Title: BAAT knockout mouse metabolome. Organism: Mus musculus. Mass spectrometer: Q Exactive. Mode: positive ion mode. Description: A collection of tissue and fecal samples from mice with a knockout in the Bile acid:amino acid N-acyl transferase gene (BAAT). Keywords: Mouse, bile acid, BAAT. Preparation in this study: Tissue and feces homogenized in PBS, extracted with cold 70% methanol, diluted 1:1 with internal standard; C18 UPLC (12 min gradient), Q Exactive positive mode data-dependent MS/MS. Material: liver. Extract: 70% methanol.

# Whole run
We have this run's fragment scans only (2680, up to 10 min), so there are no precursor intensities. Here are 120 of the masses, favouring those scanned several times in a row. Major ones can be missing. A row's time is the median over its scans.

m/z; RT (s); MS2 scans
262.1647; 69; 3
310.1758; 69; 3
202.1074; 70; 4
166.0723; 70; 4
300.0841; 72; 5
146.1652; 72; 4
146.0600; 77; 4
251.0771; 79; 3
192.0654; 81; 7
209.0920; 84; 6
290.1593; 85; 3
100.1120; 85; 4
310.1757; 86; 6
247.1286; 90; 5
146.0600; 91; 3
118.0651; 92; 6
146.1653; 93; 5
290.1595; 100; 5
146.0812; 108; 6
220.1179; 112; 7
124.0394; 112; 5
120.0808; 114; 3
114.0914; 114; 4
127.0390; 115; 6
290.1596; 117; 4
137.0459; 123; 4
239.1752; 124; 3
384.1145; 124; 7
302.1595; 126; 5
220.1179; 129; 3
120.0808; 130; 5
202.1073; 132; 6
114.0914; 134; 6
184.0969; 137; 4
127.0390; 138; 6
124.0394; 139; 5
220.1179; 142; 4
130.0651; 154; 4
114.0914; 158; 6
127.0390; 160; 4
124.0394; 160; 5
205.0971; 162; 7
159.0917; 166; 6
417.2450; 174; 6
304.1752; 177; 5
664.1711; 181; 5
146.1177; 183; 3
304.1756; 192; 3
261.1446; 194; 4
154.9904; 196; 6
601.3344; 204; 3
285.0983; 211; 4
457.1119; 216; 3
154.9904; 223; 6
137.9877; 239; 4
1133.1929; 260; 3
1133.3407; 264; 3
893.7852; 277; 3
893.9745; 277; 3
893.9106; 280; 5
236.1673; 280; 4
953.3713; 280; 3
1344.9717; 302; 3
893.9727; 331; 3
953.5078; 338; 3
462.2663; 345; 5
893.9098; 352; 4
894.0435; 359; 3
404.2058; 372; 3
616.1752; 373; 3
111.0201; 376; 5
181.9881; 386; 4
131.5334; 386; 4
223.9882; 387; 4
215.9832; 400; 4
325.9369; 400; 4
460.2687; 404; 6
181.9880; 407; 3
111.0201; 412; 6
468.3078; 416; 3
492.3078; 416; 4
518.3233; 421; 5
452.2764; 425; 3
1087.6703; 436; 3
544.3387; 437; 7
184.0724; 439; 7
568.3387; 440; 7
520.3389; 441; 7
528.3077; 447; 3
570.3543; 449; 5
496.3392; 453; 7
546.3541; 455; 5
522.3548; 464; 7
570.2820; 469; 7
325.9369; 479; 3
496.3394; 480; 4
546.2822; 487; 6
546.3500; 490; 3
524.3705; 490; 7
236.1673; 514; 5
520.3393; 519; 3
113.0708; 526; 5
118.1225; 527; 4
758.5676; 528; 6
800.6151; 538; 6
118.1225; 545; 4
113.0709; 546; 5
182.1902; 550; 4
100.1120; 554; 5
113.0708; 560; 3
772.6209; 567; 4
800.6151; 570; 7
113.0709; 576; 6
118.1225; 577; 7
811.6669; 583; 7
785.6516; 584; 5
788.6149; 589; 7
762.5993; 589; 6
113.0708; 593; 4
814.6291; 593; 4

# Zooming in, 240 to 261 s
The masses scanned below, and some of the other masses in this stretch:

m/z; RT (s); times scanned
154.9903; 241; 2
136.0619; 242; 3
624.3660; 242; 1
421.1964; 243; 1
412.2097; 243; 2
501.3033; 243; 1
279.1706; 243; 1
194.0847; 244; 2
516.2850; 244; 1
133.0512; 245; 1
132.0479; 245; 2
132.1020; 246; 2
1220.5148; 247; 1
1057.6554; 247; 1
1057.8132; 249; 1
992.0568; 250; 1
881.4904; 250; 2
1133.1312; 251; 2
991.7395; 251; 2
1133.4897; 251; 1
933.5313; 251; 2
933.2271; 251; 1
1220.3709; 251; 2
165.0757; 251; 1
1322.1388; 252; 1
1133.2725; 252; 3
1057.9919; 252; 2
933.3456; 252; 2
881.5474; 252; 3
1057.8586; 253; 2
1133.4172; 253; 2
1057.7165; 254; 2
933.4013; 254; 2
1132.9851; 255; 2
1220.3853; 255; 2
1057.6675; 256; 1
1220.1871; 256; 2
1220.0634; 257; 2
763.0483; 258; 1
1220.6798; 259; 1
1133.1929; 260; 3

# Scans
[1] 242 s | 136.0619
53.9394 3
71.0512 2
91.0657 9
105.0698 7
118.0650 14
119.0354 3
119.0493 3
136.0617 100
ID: Tentative composition C5H6N5+.

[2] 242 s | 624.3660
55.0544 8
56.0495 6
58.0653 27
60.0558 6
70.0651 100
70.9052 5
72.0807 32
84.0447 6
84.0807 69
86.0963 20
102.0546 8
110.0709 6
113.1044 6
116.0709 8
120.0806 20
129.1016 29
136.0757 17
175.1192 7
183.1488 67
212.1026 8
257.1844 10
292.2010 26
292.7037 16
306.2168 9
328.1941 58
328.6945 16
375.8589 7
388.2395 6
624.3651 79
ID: By mass alone: 136.0757 C8H10NO+, 116.0709 C5H10NO2+, 110.0709 C5H8N3+, 102.0546 C4H8NO2+, 86.0963 C5H12N+, 84.0807 C5H10N+, 84.0447 C4H6NO+, 72.0807 C4H10N+, 70.0651 C4H8N+, 58.0653 C3H8N+, 56.0495 C3H6N+, 55.0544 C4H7+. Commonly read as 136.0757 (tyrosine immonium), 86.0963 (leucine or isoleucine immonium), 84.0807 (lysine or pipecolate immonium), though other structures fit. Formula: undetermined. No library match.

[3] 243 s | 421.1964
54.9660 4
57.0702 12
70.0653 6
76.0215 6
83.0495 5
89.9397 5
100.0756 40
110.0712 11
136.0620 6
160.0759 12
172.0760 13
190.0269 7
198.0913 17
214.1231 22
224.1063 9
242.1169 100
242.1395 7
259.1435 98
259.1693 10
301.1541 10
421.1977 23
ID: Tentative composition C21H29N2O7+.
Annotated peaks:
  57.0702 = C4H9+
  70.0653 = C4H8N+
  83.0495 = C5H7O+
  100.0756 = C5H10NO+
  160.0759 = C10H10NO+
  172.0760 = C11H10NO+
  198.0913 = C13H12NO+
  214.1231 = C14H16NO+
  224.1063 = C15H14NO+
  242.1169 = C15H16NO2+
  259.1435 = C15H19N2O2+
  259.1693 = C17H23O2+
  301.1541 = C17H21N2O3+
  421.1977 = precursor

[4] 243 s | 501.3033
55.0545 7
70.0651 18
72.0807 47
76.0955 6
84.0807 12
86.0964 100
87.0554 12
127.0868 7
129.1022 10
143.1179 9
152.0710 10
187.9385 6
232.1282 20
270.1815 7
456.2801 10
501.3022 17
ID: C22H41N6O7+; most likely C22H40N6O7 as [M+H]+. No structure assigned.
Chance of each structure for C22H40N6O7 [M+H]+:
  CC(C)CC(NC(=O)CNC(=O)C(N)C(C)C)C(=O)NC(CC(N)=O)C(=O)NC(C(=O)O)C(C)C (in silico) (18%)
  other (82%)
Annotated peaks:
  55.0545 = C4H7+
  70.0651 = C4H8N+
  72.0807 = C4H10N+
  84.0807 = C5H10N+
  86.0964 = C5H12N+
  87.0554 = C3H7N2O+
  127.0868 = C6H11N2O+
  143.1179 = C7H15N2O+
  152.0710 = C8H10NO2+
  232.1282 = C9H18N3O4+
  270.1815 = C13H24N3O3+
  456.2801 = C21H38N5O6+
  501.3022 = precursor

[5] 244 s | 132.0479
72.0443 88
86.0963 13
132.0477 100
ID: Ion formula C5H10NOS+; adduct and structure open. Possibly formed in the source.
Annotated peaks:
  72.0443 = C3H6NO+
  132.0477 = precursor

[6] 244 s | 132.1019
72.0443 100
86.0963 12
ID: C6H14NO2+; most likely C6H13NO2 as [M+H]+. No structure assigned. This scan alone may not settle the call.
Annotated peaks:
  72.0443 = C3H6NO+
  86.0963 = C5H12N+

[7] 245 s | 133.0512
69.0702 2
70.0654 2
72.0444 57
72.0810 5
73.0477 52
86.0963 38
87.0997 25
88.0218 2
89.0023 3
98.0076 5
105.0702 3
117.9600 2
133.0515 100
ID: By mass alone: 72.0810 C4H10N+, 72.0444 C3H6NO+. Formula: undetermined. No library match.

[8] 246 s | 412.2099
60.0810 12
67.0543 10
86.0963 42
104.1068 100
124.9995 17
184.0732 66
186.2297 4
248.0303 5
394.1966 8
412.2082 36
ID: Tentatively the lipid LPC 9:1;O (C17H34NO8P, [M+H]+).
Annotated peaks:
  60.0810 = C3H10N+
  67.0543 = C5H7+
  86.0963 = C5H12N+
  104.1068 = C5H14NO+
  124.9995 = C2H6O4P+
  184.0732 = C5H15NO4P+
  412.2082 = precursor

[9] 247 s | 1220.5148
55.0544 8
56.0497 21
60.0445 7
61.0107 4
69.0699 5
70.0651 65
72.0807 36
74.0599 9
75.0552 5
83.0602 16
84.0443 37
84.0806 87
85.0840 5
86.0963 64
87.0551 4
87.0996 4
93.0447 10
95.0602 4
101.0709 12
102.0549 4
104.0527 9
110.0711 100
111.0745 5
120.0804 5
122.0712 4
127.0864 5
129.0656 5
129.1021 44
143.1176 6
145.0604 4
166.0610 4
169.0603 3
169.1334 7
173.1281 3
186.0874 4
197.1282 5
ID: By mass alone: 169.1334 C9H17N2O+, 143.1176 C7H15N2O+, 127.0864 C6H11N2O+, 110.0711 C5H8N3+, 101.0709 C4H9N2O+, 93.0447 C5H5N2+, 86.0963 C5H12N+, 84.0806 C5H10N+, 84.0443 C4H6NO+, 83.0602 C4H7N2+, 74.0599 C3H8NO+, 72.0807 C4H10N+, 70.0651 C4H8N+, 69.0699 C5H9+, 60.0445 C2H6NO+, 56.0497 C3H6N+, 55.0544 C4H7+. Commonly read as 110.0711 (histidine immonium), 86.0963 (leucine or isoleucine immonium), 84.0806 (lysine or pipecolate immonium), though other structures fit. Formula: undetermined. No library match.

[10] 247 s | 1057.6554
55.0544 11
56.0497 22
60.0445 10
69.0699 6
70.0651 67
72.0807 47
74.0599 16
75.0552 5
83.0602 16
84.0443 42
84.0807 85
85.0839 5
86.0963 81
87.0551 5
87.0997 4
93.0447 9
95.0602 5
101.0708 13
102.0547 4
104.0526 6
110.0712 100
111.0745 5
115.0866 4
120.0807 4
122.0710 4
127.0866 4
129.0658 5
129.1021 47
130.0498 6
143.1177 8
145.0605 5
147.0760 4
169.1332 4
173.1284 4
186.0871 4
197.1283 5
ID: C48H89N12O14+; most likely C24H44N6O7 as [2M+H]+. No structure assigned. This ion alone may not settle the call.
Annotated peaks:
  55.0544 = C4H7+
  56.0497 = C3H6N+
  60.0445 = C2H6NO+
  69.0699 = C5H9+
  70.0651 = C4H8N+
  72.0807 = C4H10N+
  74.0599 = C3H8NO+
  75.0552 = C2H7N2O+
  83.0602 = C4H7N2+
  84.0443 = C4H6NO+
  84.0807 = C5H10N+
  86.0963 = C5H12N+
  87.0551 = C3H7N2O+
  93.0447 = C5H5N2+
  95.0602 = C5H7N2+
  101.0708 = C4H9N2O+
  102.0547 = C4H8NO2+
  110.0712 = C5H8N3+
  127.0866 = C6H11N2O+
  129.0658 = C5H9N2O2+
  130.0498 = C5H8NO3+
  143.1177 = C7H15N2O+
  145.0605 = C5H9N2O3+
  169.1332 = C9H17N2O+
  186.0871 = C7H12N3O3+
  197.1283 = C10H17N2O2+

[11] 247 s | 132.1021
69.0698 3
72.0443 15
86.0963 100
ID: [M+H]+ of C6H13NO2; a weak lead is Leucine, CC(C)CC(N)C(=O)O or something close to it. Class: Carboxylic acids and derivatives.
Annotated peaks:
  72.0443 = C3H6NO+
  86.0963 = C5H12N+

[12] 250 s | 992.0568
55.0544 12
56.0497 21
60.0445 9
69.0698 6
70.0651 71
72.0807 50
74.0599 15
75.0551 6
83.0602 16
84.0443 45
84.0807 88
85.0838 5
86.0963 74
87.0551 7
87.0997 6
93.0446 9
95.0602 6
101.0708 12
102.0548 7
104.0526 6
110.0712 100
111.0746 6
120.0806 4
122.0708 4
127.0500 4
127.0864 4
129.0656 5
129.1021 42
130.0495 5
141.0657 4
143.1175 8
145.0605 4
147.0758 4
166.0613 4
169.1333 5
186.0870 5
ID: By mass alone: 143.1175 C7H15N2O+, 129.0656 C5H9N2O2+, 110.0712 C5H8N3+, 102.0548 C4H8NO2+, 101.0708 C4H9N2O+, 95.0602 C5H7N2+, 93.0446 C5H5N2+, 87.0551 C3H7N2O+, 86.0963 C5H12N+, 84.0807 C5H10N+, 84.0443 C4H6NO+, 83.0602 C4H7N2+, 75.0551 C2H7N2O+, 74.0599 C3H8NO+, 72.0807 C4H10N+, 70.0651 C4H8N+, 69.0698 C5H9+, 60.0445 C2H6NO+, 56.0497 C3H6N+, 55.0544 C4H7+. Commonly read as 110.0712 (histidine immonium), 86.0963 (leucine or isoleucine immonium), 84.0807 (lysine or pipecolate immonium), though other structures fit. Formula: undetermined. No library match.

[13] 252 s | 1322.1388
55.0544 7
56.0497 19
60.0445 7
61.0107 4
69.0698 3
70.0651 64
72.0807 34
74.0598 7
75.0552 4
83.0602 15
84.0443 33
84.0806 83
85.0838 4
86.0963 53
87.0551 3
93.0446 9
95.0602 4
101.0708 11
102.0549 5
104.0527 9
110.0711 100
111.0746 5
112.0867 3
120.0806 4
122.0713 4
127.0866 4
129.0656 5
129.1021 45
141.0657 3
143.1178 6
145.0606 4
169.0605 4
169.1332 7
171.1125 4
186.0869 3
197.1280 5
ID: By mass alone: 169.1332 C9H17N2O+, 143.1178 C7H15N2O+, 110.0711 C5H8N3+, 101.0708 C4H9N2O+, 93.0446 C5H5N2+, 86.0963 C5H12N+, 84.0806 C5H10N+, 84.0443 C4H6NO+, 83.0602 C4H7N2+, 74.0598 C3H8NO+, 72.0807 C4H10N+, 70.0651 C4H8N+, 60.0445 C2H6NO+, 56.0497 C3H6N+, 55.0544 C4H7+. Commonly read as 110.0711 (histidine immonium), 86.0963 (leucine or isoleucine immonium), 84.0806 (lysine or pipecolate immonium), though other structures fit. Formula: undetermined. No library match.

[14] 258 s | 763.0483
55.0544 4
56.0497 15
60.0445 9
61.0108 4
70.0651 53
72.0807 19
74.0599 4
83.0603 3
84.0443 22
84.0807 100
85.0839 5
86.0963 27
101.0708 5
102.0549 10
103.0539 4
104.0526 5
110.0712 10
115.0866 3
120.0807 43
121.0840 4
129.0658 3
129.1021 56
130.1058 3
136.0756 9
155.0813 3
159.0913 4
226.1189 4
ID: By mass alone: 136.0756 C8H10NO+, 110.0712 C5H8N3+, 102.0549 C4H8NO2+, 101.0708 C4H9N2O+, 86.0963 C5H12N+, 84.0807 C5H10N+, 84.0443 C4H6NO+, 72.0807 C4H10N+, 70.0651 C4H8N+, 60.0445 C2H6NO+, 56.0497 C3H6N+. Commonly read as 86.0963 (leucine or isoleucine immonium), 84.0807 (lysine or pipecolate immonium), 84.0443 (glutamate or glutamine fragment), though other structures fit. Formula: undetermined. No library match.

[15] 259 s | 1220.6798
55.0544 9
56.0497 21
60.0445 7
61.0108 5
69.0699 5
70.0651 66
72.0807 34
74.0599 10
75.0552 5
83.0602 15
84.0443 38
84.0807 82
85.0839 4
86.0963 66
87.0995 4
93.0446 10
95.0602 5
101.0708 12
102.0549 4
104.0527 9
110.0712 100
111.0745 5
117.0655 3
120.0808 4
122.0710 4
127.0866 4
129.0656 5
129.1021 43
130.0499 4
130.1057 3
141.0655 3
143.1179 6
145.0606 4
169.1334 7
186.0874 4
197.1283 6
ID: By mass alone: 169.1334 C9H17N2O+, 143.1179 C7H15N2O+, 110.0712 C5H8N3+, 101.0708 C4H9N2O+, 93.0446 C5H5N2+, 86.0963 C5H12N+, 84.0807 C5H10N+, 84.0443 C4H6NO+, 83.0602 C4H7N2+, 75.0552 C2H7N2O+, 74.0599 C3H8NO+, 72.0807 C4H10N+, 70.0651 C4H8N+, 60.0445 C2H6NO+, 56.0497 C3H6N+, 55.0544 C4H7+. Commonly read as 110.0712 (histidine immonium), 86.0963 (leucine or isoleucine immonium), 84.0807 (lysine or pipecolate immonium), though other structures fit. Formula: undetermined. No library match.

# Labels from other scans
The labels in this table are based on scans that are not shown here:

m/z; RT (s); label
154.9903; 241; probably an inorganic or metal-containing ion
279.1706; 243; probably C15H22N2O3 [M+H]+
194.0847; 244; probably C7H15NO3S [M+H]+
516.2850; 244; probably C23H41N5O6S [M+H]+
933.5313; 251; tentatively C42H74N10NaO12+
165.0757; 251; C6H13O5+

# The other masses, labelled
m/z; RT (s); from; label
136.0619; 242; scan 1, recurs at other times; tentatively C5H6N5+ (perhaps background, or a peak's tail)
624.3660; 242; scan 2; unlabelled
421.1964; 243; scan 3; tentatively C21H29N2O7+
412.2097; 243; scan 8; tentatively LPC 9:1;O, C17H34NO8P [M+H]+
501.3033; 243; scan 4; probably C22H40N6O7 [M+H]+
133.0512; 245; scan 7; unlabelled
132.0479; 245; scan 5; probably C5H10NOS+
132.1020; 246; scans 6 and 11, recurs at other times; tentatively Leucine or an isomer, C6H13NO2 [M+H]+ (perhaps background, or a peak's tail)
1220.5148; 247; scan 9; unlabelled
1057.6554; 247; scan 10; probably C24H44N6O7 [2M+H]+
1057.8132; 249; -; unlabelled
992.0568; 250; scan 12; unlabelled
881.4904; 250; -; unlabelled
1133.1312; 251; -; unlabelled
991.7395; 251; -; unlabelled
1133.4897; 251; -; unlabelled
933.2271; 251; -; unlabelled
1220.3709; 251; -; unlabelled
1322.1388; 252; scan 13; unlabelled
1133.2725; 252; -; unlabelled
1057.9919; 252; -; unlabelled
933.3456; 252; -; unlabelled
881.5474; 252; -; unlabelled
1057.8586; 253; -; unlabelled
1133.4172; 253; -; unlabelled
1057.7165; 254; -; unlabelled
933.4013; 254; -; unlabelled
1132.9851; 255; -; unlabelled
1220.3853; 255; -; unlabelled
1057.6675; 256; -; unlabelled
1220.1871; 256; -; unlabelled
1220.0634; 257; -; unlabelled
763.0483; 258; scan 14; unlabelled
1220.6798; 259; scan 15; unlabelled
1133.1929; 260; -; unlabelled